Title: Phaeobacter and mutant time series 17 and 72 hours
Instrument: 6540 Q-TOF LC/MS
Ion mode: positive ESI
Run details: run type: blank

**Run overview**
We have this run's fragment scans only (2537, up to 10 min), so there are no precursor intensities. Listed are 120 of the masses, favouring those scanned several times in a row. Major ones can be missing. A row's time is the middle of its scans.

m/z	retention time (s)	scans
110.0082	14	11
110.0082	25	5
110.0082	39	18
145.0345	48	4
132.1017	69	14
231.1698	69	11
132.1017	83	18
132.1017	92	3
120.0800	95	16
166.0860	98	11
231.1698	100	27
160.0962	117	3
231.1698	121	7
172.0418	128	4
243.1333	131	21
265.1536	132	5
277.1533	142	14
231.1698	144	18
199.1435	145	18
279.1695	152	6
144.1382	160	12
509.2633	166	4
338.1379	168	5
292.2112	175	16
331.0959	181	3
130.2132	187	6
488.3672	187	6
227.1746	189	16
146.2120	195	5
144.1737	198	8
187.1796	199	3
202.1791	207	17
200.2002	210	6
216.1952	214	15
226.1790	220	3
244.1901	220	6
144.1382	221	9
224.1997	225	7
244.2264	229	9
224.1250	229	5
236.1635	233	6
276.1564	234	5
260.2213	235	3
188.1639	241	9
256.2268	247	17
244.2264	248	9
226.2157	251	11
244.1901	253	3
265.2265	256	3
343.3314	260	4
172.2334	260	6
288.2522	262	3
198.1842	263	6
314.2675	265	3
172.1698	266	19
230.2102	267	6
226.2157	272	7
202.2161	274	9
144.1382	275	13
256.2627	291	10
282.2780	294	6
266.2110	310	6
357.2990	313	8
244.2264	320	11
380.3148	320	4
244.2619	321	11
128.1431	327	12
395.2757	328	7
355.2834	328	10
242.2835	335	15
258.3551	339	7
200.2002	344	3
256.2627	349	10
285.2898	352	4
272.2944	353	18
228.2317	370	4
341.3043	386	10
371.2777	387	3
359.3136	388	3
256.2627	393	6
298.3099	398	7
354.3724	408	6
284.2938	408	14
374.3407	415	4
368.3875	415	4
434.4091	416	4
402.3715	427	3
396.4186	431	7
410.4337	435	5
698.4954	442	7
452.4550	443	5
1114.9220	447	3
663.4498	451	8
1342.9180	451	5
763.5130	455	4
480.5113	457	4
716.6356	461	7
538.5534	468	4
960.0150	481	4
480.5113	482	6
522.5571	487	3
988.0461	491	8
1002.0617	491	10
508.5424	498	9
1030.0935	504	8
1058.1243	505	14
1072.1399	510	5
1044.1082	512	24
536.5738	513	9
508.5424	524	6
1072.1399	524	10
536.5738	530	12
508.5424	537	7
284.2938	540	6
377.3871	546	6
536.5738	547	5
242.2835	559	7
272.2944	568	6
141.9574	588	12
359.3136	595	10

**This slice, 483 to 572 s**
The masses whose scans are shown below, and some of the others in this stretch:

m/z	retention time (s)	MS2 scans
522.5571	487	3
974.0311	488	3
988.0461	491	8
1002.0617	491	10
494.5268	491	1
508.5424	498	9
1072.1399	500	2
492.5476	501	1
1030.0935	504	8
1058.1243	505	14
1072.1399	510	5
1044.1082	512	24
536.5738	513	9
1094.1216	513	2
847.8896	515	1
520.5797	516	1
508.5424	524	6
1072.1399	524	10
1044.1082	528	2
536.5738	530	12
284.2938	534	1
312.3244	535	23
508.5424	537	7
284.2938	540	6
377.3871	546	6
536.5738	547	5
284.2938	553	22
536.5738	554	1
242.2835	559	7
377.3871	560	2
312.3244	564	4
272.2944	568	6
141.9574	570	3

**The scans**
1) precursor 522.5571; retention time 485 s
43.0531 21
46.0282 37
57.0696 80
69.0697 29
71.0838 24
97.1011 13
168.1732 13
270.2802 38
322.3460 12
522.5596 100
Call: Likely formula C35H71NO ([M+H]+, ion C35H72NO+). This scan alone may not settle the call.
Peaks: 522.5596 C35H72NO+ (precursor); 322.3460 C22H44N+; 270.2802 C17H36NO+; 97.1011 C7H13+; 69.0697 C5H9+; 57.0696 C4H9+; 46.0282 CH4NO+; 43.0531 C3H7+
Possible structures for C35H71NO [M+H]+ (probability): N-hexadecyl-N-octadecylformamide, CCCCCCCCCCCCCCCCCCN(C=O)CCCCCCCCCCCCCCCC 0.17; N-octadecylheptadecanamide, CCCCCCCCCCCCCCCCCCNC(=O)CCCCCCCCCCCCCCCC 0.03; other 0.80

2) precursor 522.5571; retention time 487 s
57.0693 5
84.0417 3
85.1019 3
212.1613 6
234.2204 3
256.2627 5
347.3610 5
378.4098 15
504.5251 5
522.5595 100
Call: Likely formula C35H71NO ([M+H]+, ion C35H72NO+). This scan alone may not settle the call.
Peaks: 522.5595 C35H72NO+ (precursor); 378.4098 C26H52N+ (loss of C9H20O); 256.2627 C16H34NO+; 85.1019 C6H13+; 57.0693 C4H9+
Possible structures for C35H71NO [M+H]+ (probability): N-hexadecyl-N-octadecylformamide, CCCCCCCCCCCCCCCCCCN(C=O)CCCCCCCCCCCCCCCC 0.17; N-octadecylheptadecanamide, CCCCCCCCCCCCCCCCCCNC(=O)CCCCCCCCCCCCCCCC 0.03; other 0.80

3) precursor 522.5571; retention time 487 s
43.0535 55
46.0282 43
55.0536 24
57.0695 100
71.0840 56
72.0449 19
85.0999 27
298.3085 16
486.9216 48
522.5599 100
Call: Likely formula C35H71NO ([M+H]+, ion C35H72NO+).
Peaks: 522.5599 C35H72NO+ (precursor); 298.3085 C19H40NO+; 85.0999 C6H13+; 72.0449 C3H6NO+; 57.0695 C4H9+; 55.0536 C4H7+; 46.0282 CH4NO+; 43.0535 C3H7+
Possible structures for C35H71NO [M+H]+ (probability): N-hexadecyl-N-octadecylformamide, CCCCCCCCCCCCCCCCCCN(C=O)CCCCCCCCCCCCCCCC 0.20; N-octadecylheptadecanamide, CCCCCCCCCCCCCCCCCCNC(=O)CCCCCCCCCCCCCCCC 0.04; other 0.76

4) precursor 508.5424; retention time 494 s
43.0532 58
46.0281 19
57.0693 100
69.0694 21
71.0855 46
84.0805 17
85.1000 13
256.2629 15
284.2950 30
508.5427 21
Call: Likely formula C34H69NO ([M+H]+, ion C34H70NO+).
Peaks: 508.5427 C34H70NO+ (precursor); 284.2950 C18H38NO+; 256.2629 C16H34NO+; 85.1000 C6H13+; 84.0805 C5H10N+; 71.0855 C5H11+; 69.0694 C5H9+; 57.0693 C4H9+; 46.0281 CH4NO+; 43.0532 C3H7+

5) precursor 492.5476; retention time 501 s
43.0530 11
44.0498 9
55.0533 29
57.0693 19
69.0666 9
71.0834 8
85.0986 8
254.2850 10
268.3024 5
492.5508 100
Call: Best ion formula, uncertain: C34H70N+.
Peaks: 492.5508 C34H70N+ (precursor); 254.2850 C17H36N+; 57.0693 C4H9+; 55.0533 C4H7+; 44.0498 C2H6N+; 43.0530 C3H7+

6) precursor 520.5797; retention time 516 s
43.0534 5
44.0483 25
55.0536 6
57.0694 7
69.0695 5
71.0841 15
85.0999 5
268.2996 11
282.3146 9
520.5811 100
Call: Best ion formula, uncertain: C36H74N+.

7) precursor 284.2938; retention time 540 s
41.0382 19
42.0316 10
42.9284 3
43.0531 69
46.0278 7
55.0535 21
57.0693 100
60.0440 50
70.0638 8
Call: Likely formula C18H37NO ([M+H]+, ion C18H38NO+).
Peaks: 60.0440 C2H6NO+; 57.0693 C4H9+; 55.0535 C4H7+; 46.0278 CH4NO+; 43.0531 C3H7+; 41.0382 C3H5+
Possible structures for C18H37NO [M+H]+ (probability): N-hexadecylacetamide, CCCCCCCCCCCCCCCCNC(C)=O 0.33; other 0.67

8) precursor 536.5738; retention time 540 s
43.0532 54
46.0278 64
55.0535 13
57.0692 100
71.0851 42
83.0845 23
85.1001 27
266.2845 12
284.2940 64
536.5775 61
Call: Likely formula C36H73NO ([M+H]+, ion C36H74NO+).
Peaks: 536.5775 C36H74NO+ (precursor); 284.2940 C18H38NO+; 266.2845 C18H36N+; 85.1001 C6H13+; 83.0845 C6H11+; 71.0851 C5H11+; 57.0692 C4H9+; 55.0535 C4H7+; 46.0278 CH4NO+; 43.0532 C3H7+
Possible structures for C36H73NO [M+H]+ (probability): N-octadecyloctadecanamide, CCCCCCCCCCCCCCCCCCNC(=O)CCCCCCCCCCCCCCCCC 0.34; N-octadecyloctadecan-1-imine oxide, CCCCCCCCCCCCCCCCCC=[N+]([O-])CCCCCCCCCCCCCCCCCC 0.07; 16-methyl-N-(16-methylheptadecyl)heptadecanamide, CC(C)CCCCCCCCCCCCCCCNC(=O)CCCCCCCCCCCCCCC(C)C 0.05; CCCCCCCCCCCCCCCCCCN(C=O)CCCCCCCCCCCCCCCCC (in silico) 0.04; other 0.50

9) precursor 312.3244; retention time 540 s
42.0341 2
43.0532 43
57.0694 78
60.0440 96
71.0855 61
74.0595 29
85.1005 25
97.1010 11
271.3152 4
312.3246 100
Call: Likely formula C20H41NO ([M+H]+, ion C20H42NO+).
Peaks: 312.3246 C20H42NO+ (precursor); 97.1010 C7H13+; 85.1005 C6H13+; 74.0595 C3H8NO+; 71.0855 C5H11+; 60.0440 C2H6NO+; 57.0694 C4H9+; 43.0532 C3H7+
Possible structures for C20H41NO [M+H]+ (probability): N-octadecylacetamide, CCCCCCCCCCCCCCCCCCNC(C)=O 0.19; other 0.81

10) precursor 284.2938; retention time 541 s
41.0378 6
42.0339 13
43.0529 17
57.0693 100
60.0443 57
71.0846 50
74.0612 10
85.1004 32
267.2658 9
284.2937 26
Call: The ion is C18H38NO+.
Peaks: 284.2937 C18H38NO+ (precursor); 85.1004 C6H13+ (loss of C12H25NO); 71.0846 C5H11+; 60.0443 C2H6NO+; 57.0693 C4H9+; 42.0339 C2H4N+; 41.0378 C3H5+

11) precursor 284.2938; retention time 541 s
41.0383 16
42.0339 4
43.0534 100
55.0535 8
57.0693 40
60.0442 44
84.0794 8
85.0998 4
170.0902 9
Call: Likely formula C18H37NO ([M+H]+, ion C18H38NO+).
Peaks: 60.0442 C2H6NO+; 57.0693 C4H9+; 55.0535 C4H7+; 43.0534 C3H7+; 41.0383 C3H5+
Possible structures for C18H37NO [M+H]+ (probability): N-hexadecylacetamide, CCCCCCCCCCCCCCCCNC(C)=O 0.33; other 0.67

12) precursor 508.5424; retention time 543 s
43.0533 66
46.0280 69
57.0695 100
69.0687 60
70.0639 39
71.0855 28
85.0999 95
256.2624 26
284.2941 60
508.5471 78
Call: Likely formula C34H69NO ([M+H]+, ion C34H70NO+).
Peaks: 508.5471 C34H70NO+ (precursor); 284.2941 C18H38NO+; 256.2624 C16H34NO+; 71.0855 C5H11+; 70.0639 C4H8N+; 69.0687 C5H9+; 57.0695 C4H9+; 46.0280 CH4NO+; 43.0533 C3H7+

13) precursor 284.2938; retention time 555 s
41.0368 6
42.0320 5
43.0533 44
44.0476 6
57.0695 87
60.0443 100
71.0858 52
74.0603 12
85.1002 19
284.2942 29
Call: The ion is C18H38NO+.
Peaks: 284.2942 C18H38NO+ (precursor); 85.1002 C6H13+ (loss of C12H25NO); 74.0603 C3H8NO+; 71.0858 C5H11+; 60.0443 C2H6NO+; 57.0695 C4H9+; 43.0533 C3H7+

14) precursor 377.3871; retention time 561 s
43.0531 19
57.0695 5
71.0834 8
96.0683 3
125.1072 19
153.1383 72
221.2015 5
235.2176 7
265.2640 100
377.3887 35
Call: Likely formula C25H49N2 ([M]+, ion C25H49N2+). Class: Azoles.
Peaks: 377.3887 C25H49N2+ (precursor); 265.2640 C17H33N2+ (loss of C8H16); 235.2176 C15H27N2+ (loss of C10H22); 221.2015 C14H25N2+ (loss of C11H24); 153.1383 C9H17N2+; 125.1072 C7H13N2+; 57.0695 C4H9+; 43.0531 C3H7+
Possible structures for C25H49N2 [M]+ (probability): 2-hexyl-1,3-dioctylimidazol-1-ium, CCCCCCCCn1cc[n+](CCCCCCCC)c1CCCCCC 0.37; other 0.63

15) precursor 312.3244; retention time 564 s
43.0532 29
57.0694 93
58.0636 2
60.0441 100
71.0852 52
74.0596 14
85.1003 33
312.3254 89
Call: Tentatively N-octadecylacetamide, CCCCCCCCCCCCCCCCCCNC(C)=O or a related isomer (C20H41NO, [M+H]+).
Peaks: 312.3254 C20H42NO+ (precursor); 85.1003 C6H13+; 74.0596 C3H8NO+; 71.0852 C5H11+; 60.0441 C2H6NO+; 57.0694 C4H9+; 43.0532 C3H7+

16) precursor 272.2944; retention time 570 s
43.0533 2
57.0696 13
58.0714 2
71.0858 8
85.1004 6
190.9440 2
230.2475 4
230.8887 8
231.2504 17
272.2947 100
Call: Likely formula C17H37NO ([M+H]+, ion C17H38NO+). This scan alone may not settle the call.
Peaks: 272.2947 C17H38NO+ (precursor); 230.2475 C14H32NO+ (loss of C3H6); 85.1004 C6H13+ (loss of C11H25NO); 71.0858 C5H11+; 57.0696 C4H9+; 43.0533 C3H7+
Possible structures for C17H37NO [M+H]+ (probability): CCCCCCCCCCCCCCCCCON (in silico) 0.10; N-heptadecylhydroxylamine, CCCCCCCCCCCCCCCCCNO 0.10; N-heptadecan-2-ylhydroxylamine, CCCCCCCCCCCCCCCC(C)NO 0.03; other 0.77

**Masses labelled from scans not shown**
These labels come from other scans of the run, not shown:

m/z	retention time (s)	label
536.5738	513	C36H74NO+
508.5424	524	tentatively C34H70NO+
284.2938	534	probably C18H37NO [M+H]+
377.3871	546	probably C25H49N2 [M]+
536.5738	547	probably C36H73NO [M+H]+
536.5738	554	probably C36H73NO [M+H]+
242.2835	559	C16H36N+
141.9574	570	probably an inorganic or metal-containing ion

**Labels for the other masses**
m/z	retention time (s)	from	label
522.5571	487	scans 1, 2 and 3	probably C35H71NO [M+H]+
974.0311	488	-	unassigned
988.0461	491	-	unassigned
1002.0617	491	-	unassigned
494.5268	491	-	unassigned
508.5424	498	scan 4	probably C34H69NO [M+H]+
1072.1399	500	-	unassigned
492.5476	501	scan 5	tentatively C34H70N+
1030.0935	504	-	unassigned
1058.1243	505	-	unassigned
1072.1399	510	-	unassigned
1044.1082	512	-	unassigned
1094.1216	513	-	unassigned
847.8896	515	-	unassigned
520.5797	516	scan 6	tentatively C36H74N+
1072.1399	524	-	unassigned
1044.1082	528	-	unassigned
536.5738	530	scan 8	probably C36H73NO [M+H]+
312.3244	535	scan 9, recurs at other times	probably C20H41NO [M+H]+ (perhaps background, or a peak's tail)
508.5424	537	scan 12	probably C34H69NO [M+H]+
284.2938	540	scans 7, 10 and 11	probably C18H37NO [M+H]+
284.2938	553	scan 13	C18H38NO+
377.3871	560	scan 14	probably C25H49N2 [M]+
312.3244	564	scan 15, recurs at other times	tentatively N-octadecylacetamide or an isomer, C20H41NO [M+H]+ (perhaps background, or a peak's tail)
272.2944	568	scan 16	probably C17H37NO [M+H]+